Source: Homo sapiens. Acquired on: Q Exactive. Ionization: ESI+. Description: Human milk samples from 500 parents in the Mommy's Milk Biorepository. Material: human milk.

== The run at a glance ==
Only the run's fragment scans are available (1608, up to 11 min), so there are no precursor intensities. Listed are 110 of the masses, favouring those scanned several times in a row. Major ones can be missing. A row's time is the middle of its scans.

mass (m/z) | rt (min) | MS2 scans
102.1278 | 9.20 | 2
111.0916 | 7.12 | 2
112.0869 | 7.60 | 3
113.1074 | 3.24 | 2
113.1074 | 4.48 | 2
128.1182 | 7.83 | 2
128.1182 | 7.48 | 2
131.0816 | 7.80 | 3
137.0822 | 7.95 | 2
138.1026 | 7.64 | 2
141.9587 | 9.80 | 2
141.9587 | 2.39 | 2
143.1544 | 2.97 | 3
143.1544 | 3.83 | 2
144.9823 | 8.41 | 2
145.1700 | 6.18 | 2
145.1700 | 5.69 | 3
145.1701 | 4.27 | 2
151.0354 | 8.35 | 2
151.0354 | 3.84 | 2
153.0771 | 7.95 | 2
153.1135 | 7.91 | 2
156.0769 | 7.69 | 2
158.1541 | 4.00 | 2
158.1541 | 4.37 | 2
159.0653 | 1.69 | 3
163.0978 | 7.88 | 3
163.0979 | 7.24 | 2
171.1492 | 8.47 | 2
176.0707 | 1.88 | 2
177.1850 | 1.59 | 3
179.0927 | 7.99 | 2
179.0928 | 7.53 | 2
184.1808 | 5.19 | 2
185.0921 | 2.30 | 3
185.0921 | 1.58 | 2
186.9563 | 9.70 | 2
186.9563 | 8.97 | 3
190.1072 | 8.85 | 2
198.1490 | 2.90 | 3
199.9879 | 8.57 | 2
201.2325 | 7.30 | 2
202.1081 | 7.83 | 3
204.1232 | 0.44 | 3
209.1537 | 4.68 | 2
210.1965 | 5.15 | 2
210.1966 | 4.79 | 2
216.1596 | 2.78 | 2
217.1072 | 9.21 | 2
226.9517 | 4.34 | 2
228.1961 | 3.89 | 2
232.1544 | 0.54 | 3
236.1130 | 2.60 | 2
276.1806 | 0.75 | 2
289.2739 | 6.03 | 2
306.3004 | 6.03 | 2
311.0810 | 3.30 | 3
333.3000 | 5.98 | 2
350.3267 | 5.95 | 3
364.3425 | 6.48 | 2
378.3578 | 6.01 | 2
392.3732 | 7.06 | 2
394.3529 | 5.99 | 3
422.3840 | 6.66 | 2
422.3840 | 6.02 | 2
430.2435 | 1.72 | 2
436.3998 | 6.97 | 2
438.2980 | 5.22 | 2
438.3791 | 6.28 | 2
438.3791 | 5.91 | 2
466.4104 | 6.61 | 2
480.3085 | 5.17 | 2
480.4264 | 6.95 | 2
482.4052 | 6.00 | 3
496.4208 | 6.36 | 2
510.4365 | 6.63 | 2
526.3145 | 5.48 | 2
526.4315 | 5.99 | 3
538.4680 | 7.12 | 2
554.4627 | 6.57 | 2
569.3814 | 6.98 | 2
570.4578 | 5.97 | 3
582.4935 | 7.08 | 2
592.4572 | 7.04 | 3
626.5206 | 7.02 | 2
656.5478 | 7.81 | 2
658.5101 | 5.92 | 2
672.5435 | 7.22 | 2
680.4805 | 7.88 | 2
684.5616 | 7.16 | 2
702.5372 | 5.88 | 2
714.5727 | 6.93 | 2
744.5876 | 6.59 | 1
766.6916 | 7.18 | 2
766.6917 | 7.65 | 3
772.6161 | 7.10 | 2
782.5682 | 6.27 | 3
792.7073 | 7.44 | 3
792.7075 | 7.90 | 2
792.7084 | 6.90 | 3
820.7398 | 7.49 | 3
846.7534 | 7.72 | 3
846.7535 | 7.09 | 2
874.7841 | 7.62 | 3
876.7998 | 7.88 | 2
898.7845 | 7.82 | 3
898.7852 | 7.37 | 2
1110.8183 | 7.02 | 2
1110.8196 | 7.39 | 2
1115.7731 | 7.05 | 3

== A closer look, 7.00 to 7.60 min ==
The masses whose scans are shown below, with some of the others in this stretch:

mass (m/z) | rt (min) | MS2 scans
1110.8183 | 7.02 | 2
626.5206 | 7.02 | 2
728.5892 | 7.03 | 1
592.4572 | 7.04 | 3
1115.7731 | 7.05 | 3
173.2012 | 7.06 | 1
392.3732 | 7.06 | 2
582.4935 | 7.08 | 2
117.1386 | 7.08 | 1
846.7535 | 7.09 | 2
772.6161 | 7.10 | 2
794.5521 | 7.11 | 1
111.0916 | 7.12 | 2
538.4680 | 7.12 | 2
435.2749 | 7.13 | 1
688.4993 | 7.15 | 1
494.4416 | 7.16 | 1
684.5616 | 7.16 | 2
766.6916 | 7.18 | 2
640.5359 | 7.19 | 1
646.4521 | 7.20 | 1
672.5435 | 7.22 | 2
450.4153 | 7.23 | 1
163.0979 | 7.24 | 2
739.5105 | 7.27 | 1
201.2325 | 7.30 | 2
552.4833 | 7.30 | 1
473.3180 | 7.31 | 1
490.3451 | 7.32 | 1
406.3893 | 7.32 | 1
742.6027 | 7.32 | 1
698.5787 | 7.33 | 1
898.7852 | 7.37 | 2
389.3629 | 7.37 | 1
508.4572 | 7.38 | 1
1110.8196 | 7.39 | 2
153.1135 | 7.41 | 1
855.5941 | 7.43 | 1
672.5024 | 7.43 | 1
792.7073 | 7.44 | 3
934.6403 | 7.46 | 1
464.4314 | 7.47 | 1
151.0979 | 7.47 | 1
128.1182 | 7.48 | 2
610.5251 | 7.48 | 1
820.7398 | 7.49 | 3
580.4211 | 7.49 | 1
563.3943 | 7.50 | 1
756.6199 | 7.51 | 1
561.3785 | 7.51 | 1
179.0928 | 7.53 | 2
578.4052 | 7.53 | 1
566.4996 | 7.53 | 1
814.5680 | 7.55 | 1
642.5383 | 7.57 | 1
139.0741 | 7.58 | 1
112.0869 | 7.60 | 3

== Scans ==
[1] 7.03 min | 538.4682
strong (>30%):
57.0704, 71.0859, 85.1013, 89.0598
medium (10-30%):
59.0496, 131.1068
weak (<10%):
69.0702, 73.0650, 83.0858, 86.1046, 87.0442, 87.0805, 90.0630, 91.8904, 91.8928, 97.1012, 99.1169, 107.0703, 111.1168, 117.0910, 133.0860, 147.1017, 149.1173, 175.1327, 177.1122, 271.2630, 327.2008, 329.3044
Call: C29H64NO7+; most likely C29H60O7 as [M+NH4]+. No structure assigned. Class: Organooxygen compounds.
Peaks:
  m/z 271.2630 C17H35O2+
  m/z 147.1017 C7H15O3+
  m/z 131.1068 C7H15O2+
  m/z 117.0910 C6H13O2+
  m/z 99.1169 C7H15+
  m/z 97.1012 C7H13+
  m/z 87.0442 C4H7O2+
  m/z 85.1013 C6H13+
  m/z 83.0858 C6H11+
  m/z 73.0650 C4H9O+
  m/z 71.0859 C5H11+
  m/z 69.0702 C5H9+
  m/z 59.0496 C3H7O+
  m/z 57.0704 C4H9+
Candidates for C29H60O7 [M+NH4]+, with the chance of each:
  CCCCCCCCCCCCCOCC(C)OCC(C)OCC(C)OCC(C)OCCOCCO: 0.25
  CCCCCCCCCCCCCCOCC(C)OCC(C)OCC(C)OCCOCCOCCO: 0.04
  CCCCCCCCCCCCCCCOCC(C)OCC(C)OCCOCCOCCOCCO: 0.03
  other: 0.68

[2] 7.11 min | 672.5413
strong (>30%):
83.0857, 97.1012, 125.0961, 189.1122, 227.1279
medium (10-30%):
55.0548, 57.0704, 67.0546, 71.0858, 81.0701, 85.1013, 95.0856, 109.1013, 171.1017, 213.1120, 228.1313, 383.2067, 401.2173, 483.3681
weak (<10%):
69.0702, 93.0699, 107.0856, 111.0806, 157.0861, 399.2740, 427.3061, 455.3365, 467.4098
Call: Ion formula probably C38H74NO8+.
Peaks:
  m/z 483.3681 C28H51O6+
  m/z 467.4098 C29H55O4+
  m/z 455.3365 C26H47O6+
  m/z 427.3061 C24H43O6+
  m/z 399.2740 C22H39O6+
  m/z 227.1279 C12H19O4+
  m/z 213.1120 C11H17O4+
  m/z 189.1122 C9H17O4+
  m/z 171.1017 C9H15O3+
  m/z 157.0861 C8H13O3+
  m/z 125.0961 C8H13O+
  m/z 111.0806 C7H11O+
  m/z 109.1013 C8H13+
  m/z 107.0856 C8H11+
  m/z 97.1012 C7H13+
  m/z 95.0856 C7H11+
  m/z 93.0699 C7H9+
  m/z 85.1013 C6H13+
  m/z 83.0857 C6H11+
  m/z 81.0701 C6H9+
  m/z 71.0858 C5H11+
  m/z 69.0702 C5H9+
  m/z 67.0546 C5H7+
  m/z 57.0704 C4H9+
  m/z 55.0548 C4H7+

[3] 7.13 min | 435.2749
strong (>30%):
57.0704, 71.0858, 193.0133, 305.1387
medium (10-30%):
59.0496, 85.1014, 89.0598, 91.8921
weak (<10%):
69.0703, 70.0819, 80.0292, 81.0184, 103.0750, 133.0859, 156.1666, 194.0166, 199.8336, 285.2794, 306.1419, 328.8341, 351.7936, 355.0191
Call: C25H39O6+; most likely C25H38O6 as [M+H]+. No structure assigned. Class: Benzene and substituted derivatives.
Peaks:
  m/z 305.1387 C17H21O5+
  m/z 193.0133 C9H5O5+
  m/z 103.0750 C5H11O2+
  m/z 85.1014 C6H13+
  m/z 71.0858 C5H11+
  m/z 69.0703 C5H9+
  m/z 59.0496 C3H7O+
  m/z 57.0704 C4H9+
Candidates for C25H38O6 [M+H]+, with the chance of each:
  2,5-bis(2-ethylhexoxycarbonyl)benzoic acid, CCCCC(CC)COC(=O)c1ccc(C(=O)OCC(CC)CCCC)c(C(=O)O)c1: 0.10
  2,4-Di-(2-ethylhexyl) trimellitate, CCCCC(CC)COC(=O)c1ccc(C(=O)O)c(C(=O)OCC(CC)CCCC)c1: 0.06
  3,4-bis(2-ethylhexoxycarbonyl)benzoic acid, CCCCC(CC)COC(=O)c1ccc(C(=O)O)cc1C(=O)OCC(CC)CCCC: 0.06
  2,5-bis(octoxycarbonyl)benzoic acid, CCCCCCCCOC(=O)c1ccc(C(=O)OCCCCCCCC)c(C(=O)O)c1: 0.04
  other: 0.74

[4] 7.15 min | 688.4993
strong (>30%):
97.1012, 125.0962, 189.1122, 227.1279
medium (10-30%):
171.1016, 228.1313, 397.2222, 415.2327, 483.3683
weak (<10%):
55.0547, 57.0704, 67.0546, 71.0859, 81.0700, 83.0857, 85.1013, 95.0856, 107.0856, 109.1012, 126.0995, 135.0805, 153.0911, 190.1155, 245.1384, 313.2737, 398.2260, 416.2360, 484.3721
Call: Ion formula probably C37H70NO10+.
Peaks:
  m/z 483.3683 C28H51O6+
  m/z 415.2327 C21H35O8+
  m/z 245.1384 C12H21O5+
  m/z 227.1279 C12H19O4+
  m/z 189.1122 C9H17O4+
  m/z 171.1016 C9H15O3+
  m/z 153.0911 C9H13O2+
  m/z 125.0962 C8H13O+
  m/z 109.1012 C8H13+
  m/z 107.0856 C8H11+
  m/z 97.1012 C7H13+
  m/z 95.0856 C7H11+
  m/z 83.0857 C6H11+
  m/z 81.0700 C6H9+
  m/z 71.0859 C5H11+
  m/z 67.0546 C5H7+
  m/z 57.0704 C4H9+
  m/z 55.0547 C4H7+

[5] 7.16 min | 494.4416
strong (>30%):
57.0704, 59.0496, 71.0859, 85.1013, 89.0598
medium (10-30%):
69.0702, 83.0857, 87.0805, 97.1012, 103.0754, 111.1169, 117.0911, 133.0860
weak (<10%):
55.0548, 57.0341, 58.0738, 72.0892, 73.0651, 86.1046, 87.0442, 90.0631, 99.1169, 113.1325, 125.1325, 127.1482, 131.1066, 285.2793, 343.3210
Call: Tentatively CCCCCCCCCCCCCCCCCOCCOCCOCCOCCOCCO or a related isomer (C27H56O6, [M+NH4]+). Class: Organooxygen compounds.
Peaks:
  m/z 131.1066 C7H15O2+
  m/z 125.1325 C9H17+
  m/z 117.0911 C6H13O2+
  m/z 111.1169 C8H15+
  m/z 103.0754 C5H11O2+
  m/z 99.1169 C7H15+
  m/z 97.1012 C7H13+
  m/z 87.0805 C5H11O+
  m/z 87.0442 C4H7O2+
  m/z 85.1013 C6H13+
  m/z 83.0857 C6H11+
  m/z 73.0651 C4H9O+
  m/z 71.0859 C5H11+
  m/z 69.0702 C5H9+
  m/z 59.0496 C3H7O+
  m/z 57.0704 C4H9+
  m/z 55.0548 C4H7+
Candidates for C27H56O6 [M+NH4]+, with the chance of each:
  CCCCCCCCCCCCCCCCCOCCOCCOCCOCCOCCO: 0.08
  CCCCCCCCCCCCCCOCC(C)OCC(C)OCC(C)OCCOCCO: 0.03
  other: 0.89

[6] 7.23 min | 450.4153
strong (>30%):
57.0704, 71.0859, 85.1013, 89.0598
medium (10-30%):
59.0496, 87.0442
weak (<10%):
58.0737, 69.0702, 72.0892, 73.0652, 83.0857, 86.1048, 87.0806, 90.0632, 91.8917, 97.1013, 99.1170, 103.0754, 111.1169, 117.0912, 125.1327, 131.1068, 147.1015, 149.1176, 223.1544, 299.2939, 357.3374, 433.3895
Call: C25H56NO5+; most likely C25H52O5 as [M+NH4]+. No structure assigned.
Peaks:
  m/z 147.1015 C7H15O3+
  m/z 131.1068 C7H15O2+
  m/z 111.1169 C8H15+
  m/z 103.0754 C5H11O2+
  m/z 97.1013 C7H13+
  m/z 87.0442 C4H7O2+
  m/z 85.1013 C6H13+
  m/z 83.0857 C6H11+
  m/z 73.0652 C4H9O+
  m/z 71.0859 C5H11+
  m/z 69.0702 C5H9+
  m/z 59.0496 C3H7O+
  m/z 57.0704 C4H9+
Candidates for C25H52O5 [M+NH4]+, with the chance of each:
  CCCCCCCCCCCCCOCC(C)OCC(C)OCC(C)OCC(C)O (in silico): 0.19
  other: 0.81

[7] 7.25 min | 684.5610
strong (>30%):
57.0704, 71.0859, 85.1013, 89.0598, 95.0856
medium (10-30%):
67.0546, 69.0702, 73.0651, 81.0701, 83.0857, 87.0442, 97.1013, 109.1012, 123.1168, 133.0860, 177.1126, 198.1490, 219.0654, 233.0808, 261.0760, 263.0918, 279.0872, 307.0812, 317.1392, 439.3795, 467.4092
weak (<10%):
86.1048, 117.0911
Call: Ion formula probably C36H78NO10+. Class: Organooxygen compounds.
Peaks:
  m/z 198.1490 C11H20NO2+
  m/z 123.1168 C9H15+
  m/z 117.0911 C6H13O2+
  m/z 109.1012 C8H13+
  m/z 97.1013 C7H13+
  m/z 95.0856 C7H11+
  m/z 87.0442 C4H7O2+
  m/z 85.1013 C6H13+
  m/z 83.0857 C6H11+
  m/z 81.0701 C6H9+
  m/z 73.0651 C4H9O+
  m/z 71.0859 C5H11+
  m/z 69.0702 C5H9+
  m/z 67.0546 C5H7+
  m/z 57.0704 C4H9+

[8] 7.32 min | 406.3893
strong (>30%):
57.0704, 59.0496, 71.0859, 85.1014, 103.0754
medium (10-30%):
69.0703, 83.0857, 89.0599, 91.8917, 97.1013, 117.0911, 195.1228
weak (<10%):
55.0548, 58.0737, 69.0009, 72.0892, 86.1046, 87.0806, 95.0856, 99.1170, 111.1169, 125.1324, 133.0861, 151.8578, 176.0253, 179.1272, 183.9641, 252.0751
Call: C23H52NO4+; most likely C23H48O4 as [M+NH4]+. No structure assigned.
Peaks:
  m/z 179.1272 C8H19O4+
  m/z 117.0911 C6H13O2+
  m/z 111.1169 C8H15+
  m/z 103.0754 C5H11O2+
  m/z 99.1170 C7H15+
  m/z 97.1013 C7H13+
  m/z 95.0856 C7H11+
  m/z 87.0806 C5H11O+
  m/z 85.1014 C6H13+
  m/z 83.0857 C6H11+
  m/z 71.0859 C5H11+
  m/z 69.0703 C5H9+
  m/z 59.0496 C3H7O+
  m/z 57.0704 C4H9+
  m/z 55.0548 C4H7+
Candidates for C23H48O4 [M+NH4]+, with the chance of each:
  CCCCCCCCCCCCCCOCC(C)OCC(C)OCC(C)O: 0.48
  2-[2-(2-tetradecoxypropoxy)propoxy]propan-1-ol, CCCCCCCCCCCCCCOC(C)COC(C)COC(C)CO: 0.04
  other: 0.48

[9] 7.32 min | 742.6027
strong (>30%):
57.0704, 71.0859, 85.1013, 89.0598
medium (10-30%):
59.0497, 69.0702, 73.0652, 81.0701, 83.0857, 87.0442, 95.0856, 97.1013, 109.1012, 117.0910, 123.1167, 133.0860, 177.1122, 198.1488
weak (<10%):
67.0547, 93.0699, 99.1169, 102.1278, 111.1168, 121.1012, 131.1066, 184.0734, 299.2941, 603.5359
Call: C39H84NO11+; most likely C39H80O11 as [M+NH4]+. No structure assigned. Class: Organooxygen compounds.
Peaks:
  m/z 299.2941 C19H39O2+
  m/z 198.1488 C11H20NO2+
  m/z 131.1066 C7H15O2+
  m/z 123.1167 C9H15+
  m/z 121.1012 C9H13+
  m/z 117.0910 C6H13O2+
  m/z 111.1168 C8H15+
  m/z 109.1012 C8H13+
  m/z 99.1169 C7H15+
  m/z 97.1013 C7H13+
  m/z 95.0856 C7H11+
  m/z 93.0699 C7H9+
  m/z 87.0442 C4H7O2+
  m/z 85.1013 C6H13+
  m/z 83.0857 C6H11+
  m/z 81.0701 C6H9+
  m/z 73.0652 C4H9O+
  m/z 71.0859 C5H11+
  m/z 69.0702 C5H9+
  m/z 67.0547 C5H7+
  m/z 59.0497 C3H7O+
  m/z 57.0704 C4H9+
Candidates for C39H80O11 [M+NH4]+, with the chance of each:
  CCCCCCCCCCCCOCCOCCOCCOCCOCCOCCOCCOCCOCCOCCOCCCCCCC: 0.05
  CCCCCCCCCCCCOCCOCCOCCOCC(C)OCC(C)OCC(C)OCC(C)OCC(C)OCC(C)OCC(C)O (in silico): 0.05
  CCCCCCCCCCCCOCC(C)OCC(C)OCC(C)OCC(C)OCC(C)OCC(C)OCC(C)OCCOCCOCCO (in silico): 0.03
  other: 0.87

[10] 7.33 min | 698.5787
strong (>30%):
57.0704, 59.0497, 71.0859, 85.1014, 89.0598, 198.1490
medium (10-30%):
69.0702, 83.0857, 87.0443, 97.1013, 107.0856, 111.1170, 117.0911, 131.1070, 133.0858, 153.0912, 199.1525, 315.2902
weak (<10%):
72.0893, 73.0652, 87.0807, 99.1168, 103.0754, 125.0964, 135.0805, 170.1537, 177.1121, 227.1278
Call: The ion is C37H80NO10+. Class: Organooxygen compounds.
Peaks:
  m/z 315.2902 C19H39O3+
  m/z 227.1278 C12H19O4+
  m/z 198.1490 C11H20NO2+
  m/z 170.1537 C10H20NO+
  m/z 153.0912 C9H13O2+
  m/z 135.0805 C9H11O+
  m/z 131.1070 C7H15O2+
  m/z 125.0964 C8H13O+
  m/z 117.0911 C6H13O2+
  m/z 111.1170 C8H15+
  m/z 107.0856 C8H11+
  m/z 103.0754 C5H11O2+
  m/z 99.1168 C7H15+
  m/z 97.1013 C7H13+
  m/z 87.0807 C5H11O+
  m/z 87.0443 C4H7O2+
  m/z 85.1014 C6H13+
  m/z 83.0857 C6H11+
  m/z 73.0652 C4H9O+
  m/z 71.0859 C5H11+
  m/z 69.0702 C5H9+
  m/z 59.0497 C3H7O+
  m/z 57.0704 C4H9+

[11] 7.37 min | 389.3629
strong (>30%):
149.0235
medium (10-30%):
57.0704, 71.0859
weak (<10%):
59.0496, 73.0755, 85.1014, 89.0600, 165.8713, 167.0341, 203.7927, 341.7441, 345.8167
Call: Appears at about the same time as scan 8, and together they fit one molecule, C23H48O4, as [M+NH4]+ there and [M+H]+ here. The ion is then C23H49O4+.

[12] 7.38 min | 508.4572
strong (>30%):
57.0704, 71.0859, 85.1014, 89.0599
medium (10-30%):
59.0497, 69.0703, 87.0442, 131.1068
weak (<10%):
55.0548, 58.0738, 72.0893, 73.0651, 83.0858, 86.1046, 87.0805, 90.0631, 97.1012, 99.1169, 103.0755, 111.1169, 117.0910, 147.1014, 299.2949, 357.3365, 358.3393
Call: C28H62NO6+; most likely C28H58O6 as [M+NH4]+. No structure assigned. Class: Organooxygen compounds.
Peaks:
  m/z 147.1014 C7H15O3+
  m/z 131.1068 C7H15O2+
  m/z 103.0755 C5H11O2+
  m/z 99.1169 C7H15+
  m/z 97.1012 C7H13+
  m/z 87.0442 C4H7O2+
  m/z 85.1014 C6H13+
  m/z 83.0858 C6H11+
  m/z 73.0651 C4H9O+
  m/z 71.0859 C5H11+
  m/z 69.0703 C5H9+
  m/z 59.0497 C3H7O+
  m/z 57.0704 C4H9+
Candidates for C28H58O6 [M+NH4]+, with the chance of each:
  2-[2-[2-[2-(2-octadecoxyethoxy)ethoxy]ethoxy]ethoxy]ethanol, CCCCCCCCCCCCCCCCCCOCCOCCOCCOCCOCCO: 0.49
  other: 0.51

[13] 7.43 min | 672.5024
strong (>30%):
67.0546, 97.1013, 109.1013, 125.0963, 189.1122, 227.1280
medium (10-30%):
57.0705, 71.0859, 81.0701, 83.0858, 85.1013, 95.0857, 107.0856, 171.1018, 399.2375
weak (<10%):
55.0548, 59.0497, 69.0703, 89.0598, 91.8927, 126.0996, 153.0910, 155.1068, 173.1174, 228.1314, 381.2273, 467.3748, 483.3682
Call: Ion formula probably C37H70NO9+.
Peaks:
  m/z 483.3682 C28H51O6+
  m/z 467.3748 C28H51O5+
  m/z 399.2375 C21H35O7+
  m/z 227.1280 C12H19O4+
  m/z 189.1122 C9H17O4+
  m/z 173.1174 C9H17O3+
  m/z 171.1018 C9H15O3+
  m/z 155.1068 C9H15O2+
  m/z 153.0910 C9H13O2+
  m/z 125.0963 C8H13O+
  m/z 109.1013 C8H13+
  m/z 107.0856 C8H11+
  m/z 97.1013 C7H13+
  m/z 95.0857 C7H11+
  m/z 85.1013 C6H13+
  m/z 83.0858 C6H11+
  m/z 81.0701 C6H9+
  m/z 71.0859 C5H11+
  m/z 69.0703 C5H9+
  m/z 67.0546 C5H7+
  m/z 59.0497 C3H7O+
  m/z 57.0705 C4H9+
  m/z 55.0548 C4H7+

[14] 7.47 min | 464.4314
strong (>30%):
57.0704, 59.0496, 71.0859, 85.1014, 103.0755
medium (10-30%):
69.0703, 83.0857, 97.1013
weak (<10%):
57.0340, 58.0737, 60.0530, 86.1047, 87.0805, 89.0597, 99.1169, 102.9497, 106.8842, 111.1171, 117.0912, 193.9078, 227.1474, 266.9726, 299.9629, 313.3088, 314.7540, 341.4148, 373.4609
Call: C26H58NO5+; most likely C26H54O5 as [M+NH4]+. No structure assigned. Class: Organooxygen compounds.
Peaks:
  m/z 117.0912 C6H13O2+
  m/z 111.1171 C8H15+
  m/z 103.0755 C5H11O2+
  m/z 99.1169 C7H15+
  m/z 97.1013 C7H13+
  m/z 87.0805 C5H11O+
  m/z 85.1014 C6H13+
  m/z 83.0857 C6H11+
  m/z 71.0859 C5H11+
  m/z 69.0703 C5H9+
  m/z 59.0496 C3H7O+
  m/z 57.0704 C4H9+
  m/z 57.0340 C3H5O+
Candidates for C26H54O5 [M+NH4]+, with the chance of each:
  CCCCCCCCCCCCCCOCC(C)OCC(C)OCC(C)OCC(C)O (in silico): 0.15
  other: 0.85

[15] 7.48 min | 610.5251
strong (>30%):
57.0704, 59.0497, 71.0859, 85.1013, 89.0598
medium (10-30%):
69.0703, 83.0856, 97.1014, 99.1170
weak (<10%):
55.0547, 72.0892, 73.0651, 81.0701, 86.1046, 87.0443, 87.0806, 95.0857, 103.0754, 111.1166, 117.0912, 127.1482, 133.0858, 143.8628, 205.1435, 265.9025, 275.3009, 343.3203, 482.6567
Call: C33H72NO8+; most likely C33H68O8 as [M+NH4]+. No structure assigned. Class: Organooxygen compounds.
Peaks:
  m/z 205.1435 C10H21O4+
  m/z 127.1482 C9H19+
  m/z 117.0912 C6H13O2+
  m/z 111.1166 C8H15+
  m/z 103.0754 C5H11O2+
  m/z 99.1170 C7H15+
  m/z 97.1014 C7H13+
  m/z 95.0857 C7H11+
  m/z 87.0806 C5H11O+
  m/z 87.0443 C4H7O2+
  m/z 85.1013 C6H13+
  m/z 83.0856 C6H11+
  m/z 81.0701 C6H9+
  m/z 73.0651 C4H9O+
  m/z 71.0859 C5H11+
  m/z 69.0703 C5H9+
  m/z 59.0497 C3H7O+
  m/z 57.0704 C4H9+
  m/z 55.0547 C4H7+
Candidates for C33H68O8 [M+NH4]+, with the chance of each:
  CCCCCCCCCCCCCCCOCC(C)OCC(C)OCC(C)OCC(C)OCCOCCOCCO: 0.20
  CCCCCCCCCCCCCCOCC(C)OCC(C)OCC(C)OCC(C)OCC(C)OCCOCCO: 0.11
  other: 0.69

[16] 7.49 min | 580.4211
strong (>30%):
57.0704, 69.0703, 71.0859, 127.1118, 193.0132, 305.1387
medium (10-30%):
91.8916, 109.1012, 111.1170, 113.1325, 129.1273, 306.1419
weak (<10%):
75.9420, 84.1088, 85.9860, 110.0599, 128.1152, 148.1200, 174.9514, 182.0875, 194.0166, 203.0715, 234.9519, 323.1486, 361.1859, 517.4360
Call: C33H58NO7+; most likely C33H54O7 as [M+NH4]+. No structure assigned. Class: Benzene and substituted derivatives.
Peaks:
  m/z 323.1486 C17H23O6+
  m/z 305.1387 C17H21O5+
  m/z 193.0132 C9H5O5+
  m/z 129.1273 C8H17O+
  m/z 127.1118 C8H15O+
  m/z 113.1325 C8H17+
  m/z 111.1170 C8H15+
  m/z 109.1012 C8H13+
  m/z 71.0859 C5H11+
  m/z 69.0703 C5H9+
  m/z 57.0704 C4H9+

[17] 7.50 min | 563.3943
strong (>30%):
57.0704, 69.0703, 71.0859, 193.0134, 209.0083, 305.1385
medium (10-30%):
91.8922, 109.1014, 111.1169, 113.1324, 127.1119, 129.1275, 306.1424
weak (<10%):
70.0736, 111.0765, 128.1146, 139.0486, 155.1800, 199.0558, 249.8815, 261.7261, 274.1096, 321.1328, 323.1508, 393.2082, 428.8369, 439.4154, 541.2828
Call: Appears at about the same time as scan 16, and together they fit one molecule, C33H54O7, as [M+NH4]+ there and [M+H]+ here. So this ion is probably C33H55O7+.
Peaks:
  m/z 321.1328 C17H21O6+
  m/z 305.1385 C17H21O5+
  m/z 209.0083 C9H5O6+
  m/z 193.0134 C9H5O5+
  m/z 155.1800 C11H23+
  m/z 129.1275 C8H17O+
  m/z 127.1119 C8H15O+
  m/z 113.1324 C8H17+
  m/z 111.1169 C8H15+
  m/z 109.1014 C8H13+
  m/z 71.0859 C5H11+
  m/z 69.0703 C5H9+
  m/z 57.0704 C4H9+

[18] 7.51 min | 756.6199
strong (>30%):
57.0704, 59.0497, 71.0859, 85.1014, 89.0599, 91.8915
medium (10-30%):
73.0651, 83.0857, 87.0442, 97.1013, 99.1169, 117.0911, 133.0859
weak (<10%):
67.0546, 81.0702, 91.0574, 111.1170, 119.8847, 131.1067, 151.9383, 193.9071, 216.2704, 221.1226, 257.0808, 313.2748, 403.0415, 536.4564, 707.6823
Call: Tentatively CCCCCCCCCCCCCCCOCC(C)OCC(C)OCC(C)OCC(C)OCC(C)OCCOCCOCCOCCOCCO or a related isomer (C40H82O11, [M+NH4]+). Class: Organooxygen compounds.
Peaks:
  m/z 313.2748 C19H37O3+
  m/z 131.1067 C7H15O2+
  m/z 117.0911 C6H13O2+
  m/z 111.1170 C8H15+
  m/z 99.1169 C7H15+
  m/z 97.1013 C7H13+
  m/z 87.0442 C4H7O2+
  m/z 85.1014 C6H13+
  m/z 83.0857 C6H11+
  m/z 81.0702 C6H9+
  m/z 73.0651 C4H9O+
  m/z 71.0859 C5H11+
  m/z 67.0546 C5H7+
  m/z 59.0497 C3H7O+
  m/z 57.0704 C4H9+

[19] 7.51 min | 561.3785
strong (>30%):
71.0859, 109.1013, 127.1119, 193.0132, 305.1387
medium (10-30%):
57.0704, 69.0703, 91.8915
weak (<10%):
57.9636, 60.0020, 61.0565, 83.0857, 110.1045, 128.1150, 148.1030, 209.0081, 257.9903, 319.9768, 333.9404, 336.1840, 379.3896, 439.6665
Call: C33H53O7+; most likely C33H52O7 as [M+H]+. No structure assigned.
Peaks:
  m/z 305.1387 C17H21O5+
  m/z 209.0081 C9H5O6+
  m/z 193.0132 C9H5O5+
  m/z 127.1119 C8H15O+
  m/z 109.1013 C8H13+
  m/z 83.0857 C6H11+
  m/z 71.0859 C5H11+
  m/z 69.0703 C5H9+
  m/z 57.0704 C4H9+

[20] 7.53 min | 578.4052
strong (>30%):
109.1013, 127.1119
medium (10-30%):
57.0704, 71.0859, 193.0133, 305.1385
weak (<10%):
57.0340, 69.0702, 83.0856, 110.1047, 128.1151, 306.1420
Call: Comes out with scan 19, and the two masses fit one molecule, C33H52O7, as [M+H]+ there and [M+NH4]+ here. So this ion is probably C33H56NO7+.
Peaks:
  m/z 305.1385 C17H21O5+
  m/z 193.0133 C9H5O5+
  m/z 127.1119 C8H15O+
  m/z 109.1013 C8H13+
  m/z 71.0859 C5H11+
  m/z 69.0702 C5H9+
  m/z 57.0704 C4H9+
  m/z 57.0340 C3H5O+

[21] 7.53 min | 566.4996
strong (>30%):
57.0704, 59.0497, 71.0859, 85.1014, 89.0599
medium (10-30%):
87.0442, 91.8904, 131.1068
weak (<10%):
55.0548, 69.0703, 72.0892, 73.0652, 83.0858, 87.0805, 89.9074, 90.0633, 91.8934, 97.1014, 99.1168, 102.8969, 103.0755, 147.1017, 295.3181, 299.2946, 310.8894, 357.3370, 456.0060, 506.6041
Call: Ion formula probably C31H68NO7+.
Peaks:
  m/z 299.2946 C19H39O2+
  m/z 147.1017 C7H15O3+
  m/z 131.1068 C7H15O2+
  m/z 103.0755 C5H11O2+
  m/z 99.1168 C7H15+
  m/z 97.1014 C7H13+
  m/z 87.0805 C5H11O+
  m/z 87.0442 C4H7O2+
  m/z 85.1014 C6H13+
  m/z 83.0858 C6H11+
  m/z 73.0652 C4H9O+
  m/z 71.0859 C5H11+
  m/z 69.0703 C5H9+
  m/z 59.0497 C3H7O+
  m/z 57.0704 C4H9+

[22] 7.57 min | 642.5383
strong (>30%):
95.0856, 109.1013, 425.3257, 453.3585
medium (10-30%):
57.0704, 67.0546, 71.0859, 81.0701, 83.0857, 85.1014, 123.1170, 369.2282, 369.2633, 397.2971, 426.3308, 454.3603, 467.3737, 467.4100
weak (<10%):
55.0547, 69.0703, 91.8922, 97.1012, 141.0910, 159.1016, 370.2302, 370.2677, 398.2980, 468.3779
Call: Low-mass fragments fit 159.1016 C8H15O3+, 141.0910 C8H13O2+, 123.1170 C9H15+, 109.1013 C8H13+, 97.1012 C7H13+, 95.0856 C7H11+, 85.1014 C6H13+, 83.0857 C6H11+, 81.0701 C6H9+, 71.0859 C5H11+, 69.0703 C5H9+, 67.0546 C5H7+, 57.0704 C4H9+, 55.0547 C4H7+.

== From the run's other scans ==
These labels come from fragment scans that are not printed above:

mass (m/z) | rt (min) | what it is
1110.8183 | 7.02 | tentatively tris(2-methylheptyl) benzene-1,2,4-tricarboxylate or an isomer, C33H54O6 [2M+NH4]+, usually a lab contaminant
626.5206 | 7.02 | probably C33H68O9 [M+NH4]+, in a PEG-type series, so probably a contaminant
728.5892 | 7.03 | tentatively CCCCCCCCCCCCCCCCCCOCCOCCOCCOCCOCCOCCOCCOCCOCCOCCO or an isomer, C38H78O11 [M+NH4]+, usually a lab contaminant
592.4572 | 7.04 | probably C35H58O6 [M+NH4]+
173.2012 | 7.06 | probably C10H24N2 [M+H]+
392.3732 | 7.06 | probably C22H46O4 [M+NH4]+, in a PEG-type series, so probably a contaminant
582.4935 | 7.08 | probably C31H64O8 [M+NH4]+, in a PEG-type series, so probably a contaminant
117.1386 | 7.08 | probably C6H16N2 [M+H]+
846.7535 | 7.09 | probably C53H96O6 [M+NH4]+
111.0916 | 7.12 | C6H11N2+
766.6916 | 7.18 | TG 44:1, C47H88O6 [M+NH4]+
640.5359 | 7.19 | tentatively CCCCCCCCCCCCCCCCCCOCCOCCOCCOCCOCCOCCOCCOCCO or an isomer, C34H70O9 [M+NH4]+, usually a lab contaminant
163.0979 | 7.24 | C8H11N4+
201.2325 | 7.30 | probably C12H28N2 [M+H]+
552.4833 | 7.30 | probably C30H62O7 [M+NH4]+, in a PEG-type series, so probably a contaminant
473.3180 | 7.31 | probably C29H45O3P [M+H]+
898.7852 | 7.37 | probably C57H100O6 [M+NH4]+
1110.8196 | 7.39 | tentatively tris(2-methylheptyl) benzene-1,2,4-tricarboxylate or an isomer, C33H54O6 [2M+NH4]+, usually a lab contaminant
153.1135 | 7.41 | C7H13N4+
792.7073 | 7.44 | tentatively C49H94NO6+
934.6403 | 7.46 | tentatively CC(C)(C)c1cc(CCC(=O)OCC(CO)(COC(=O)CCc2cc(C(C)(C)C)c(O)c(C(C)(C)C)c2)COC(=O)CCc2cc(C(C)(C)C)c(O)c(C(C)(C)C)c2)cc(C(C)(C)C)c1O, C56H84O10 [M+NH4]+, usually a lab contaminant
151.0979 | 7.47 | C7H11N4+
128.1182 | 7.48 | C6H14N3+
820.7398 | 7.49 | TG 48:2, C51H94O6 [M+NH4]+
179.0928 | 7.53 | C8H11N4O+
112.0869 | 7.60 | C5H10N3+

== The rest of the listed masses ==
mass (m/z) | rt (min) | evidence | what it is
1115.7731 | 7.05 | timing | probably [2M+Na]+ of the molecule that gives 1110.8183 (C33H54O6), usually a lab contaminant
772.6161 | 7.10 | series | probably a PEG-type polymer or detergent, one of a series 44.026 Da apart in neutral mass
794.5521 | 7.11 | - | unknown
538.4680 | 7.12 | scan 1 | probably C29H60O7 [M+NH4]+, in a PEG-type series, so probably a contaminant
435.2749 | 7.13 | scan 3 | probably C25H38O6 [M+H]+
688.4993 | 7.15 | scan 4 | tentatively C37H70NO10+
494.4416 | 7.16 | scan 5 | tentatively CCCCCCCCCCCCCCCCCOCCOCCOCCOCCOCCO or an isomer, C27H56O6 [M+NH4]+, usually a lab contaminant
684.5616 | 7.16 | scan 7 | tentatively C36H78NO10+, in a PEG-type series, so probably a contaminant
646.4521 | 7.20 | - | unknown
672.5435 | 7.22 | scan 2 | tentatively C38H74NO8+
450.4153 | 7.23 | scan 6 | probably C25H52O5 [M+NH4]+, in a PEG-type series, so probably a contaminant
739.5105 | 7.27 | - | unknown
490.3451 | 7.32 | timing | probably [M+NH4]+ of the molecule that gives 473.3180 (C29H45O3P)
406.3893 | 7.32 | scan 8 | probably C23H48O4 [M+NH4]+, in a PEG-type series, so probably a contaminant
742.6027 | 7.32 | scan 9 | probably C39H80O11 [M+NH4]+
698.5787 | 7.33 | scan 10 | C37H80NO10+
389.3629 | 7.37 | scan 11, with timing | probably [M+H]+ of the molecule that gives 406.3893 (C23H48O4), in a PEG-type series, so probably a contaminant
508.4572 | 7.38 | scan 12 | probably C28H58O6 [M+NH4]+, in a PEG-type series, so probably a contaminant
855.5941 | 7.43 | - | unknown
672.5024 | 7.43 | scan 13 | tentatively C37H70NO9+
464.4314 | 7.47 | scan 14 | probably C26H54O5 [M+NH4]+, in a PEG-type series, so probably a contaminant
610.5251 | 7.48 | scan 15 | probably C33H68O8 [M+NH4]+
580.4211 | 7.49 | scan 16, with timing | probably [M+NH4]+ of the molecule that gives 563.3943 (C33H54O7)
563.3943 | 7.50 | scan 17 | probably C33H54O7 [M+H]+
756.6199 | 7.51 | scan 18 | tentatively CCCCCCCCCCCCCCCOCC(C)OCC(C)OCC(C)OCC(C)OCC(C)OCCOCCOCCOCCOCCO or an isomer, C40H82O11 [M+NH4]+, usually a lab contaminant
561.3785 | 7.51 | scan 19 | probably C33H52O7 [M+H]+
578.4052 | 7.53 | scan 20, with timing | probably [M+NH4]+ of the molecule that gives 561.3785 (C33H52O7)
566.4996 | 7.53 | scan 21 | tentatively C31H68NO7+
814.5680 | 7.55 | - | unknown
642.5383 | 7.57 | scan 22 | unknown
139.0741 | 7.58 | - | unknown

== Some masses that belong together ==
- At 7.02 min, 2 masses probably come from one molecule, tentatively tris(2-methylheptyl) benzene-1,2,4-tricarboxylate or an isomer (C33H54O6), usually a lab contaminant: 1110.8183 [2M+NH4]+ and 1115.7731 [2M+Na]+.
- At 7.31 min, 2 masses probably come from one molecule, C29H45O3P: 473.3180 [M+H]+ and 490.3451 [M+NH4]+.
- At 7.32 min, 2 masses probably come from one molecule, C23H48O4, in a PEG-type series, so probably a contaminant: 406.3893 [M+NH4]+ and 389.3629 [M+H]+.
- At 7.50 min, 2 masses probably come from one molecule, C33H54O7: 563.3943 [M+H]+ and 580.4211 [M+NH4]+.
- At 7.51 min, 2 masses probably come from one molecule, C33H52O7: 561.3785 [M+H]+ and 578.4052 [M+NH4]+.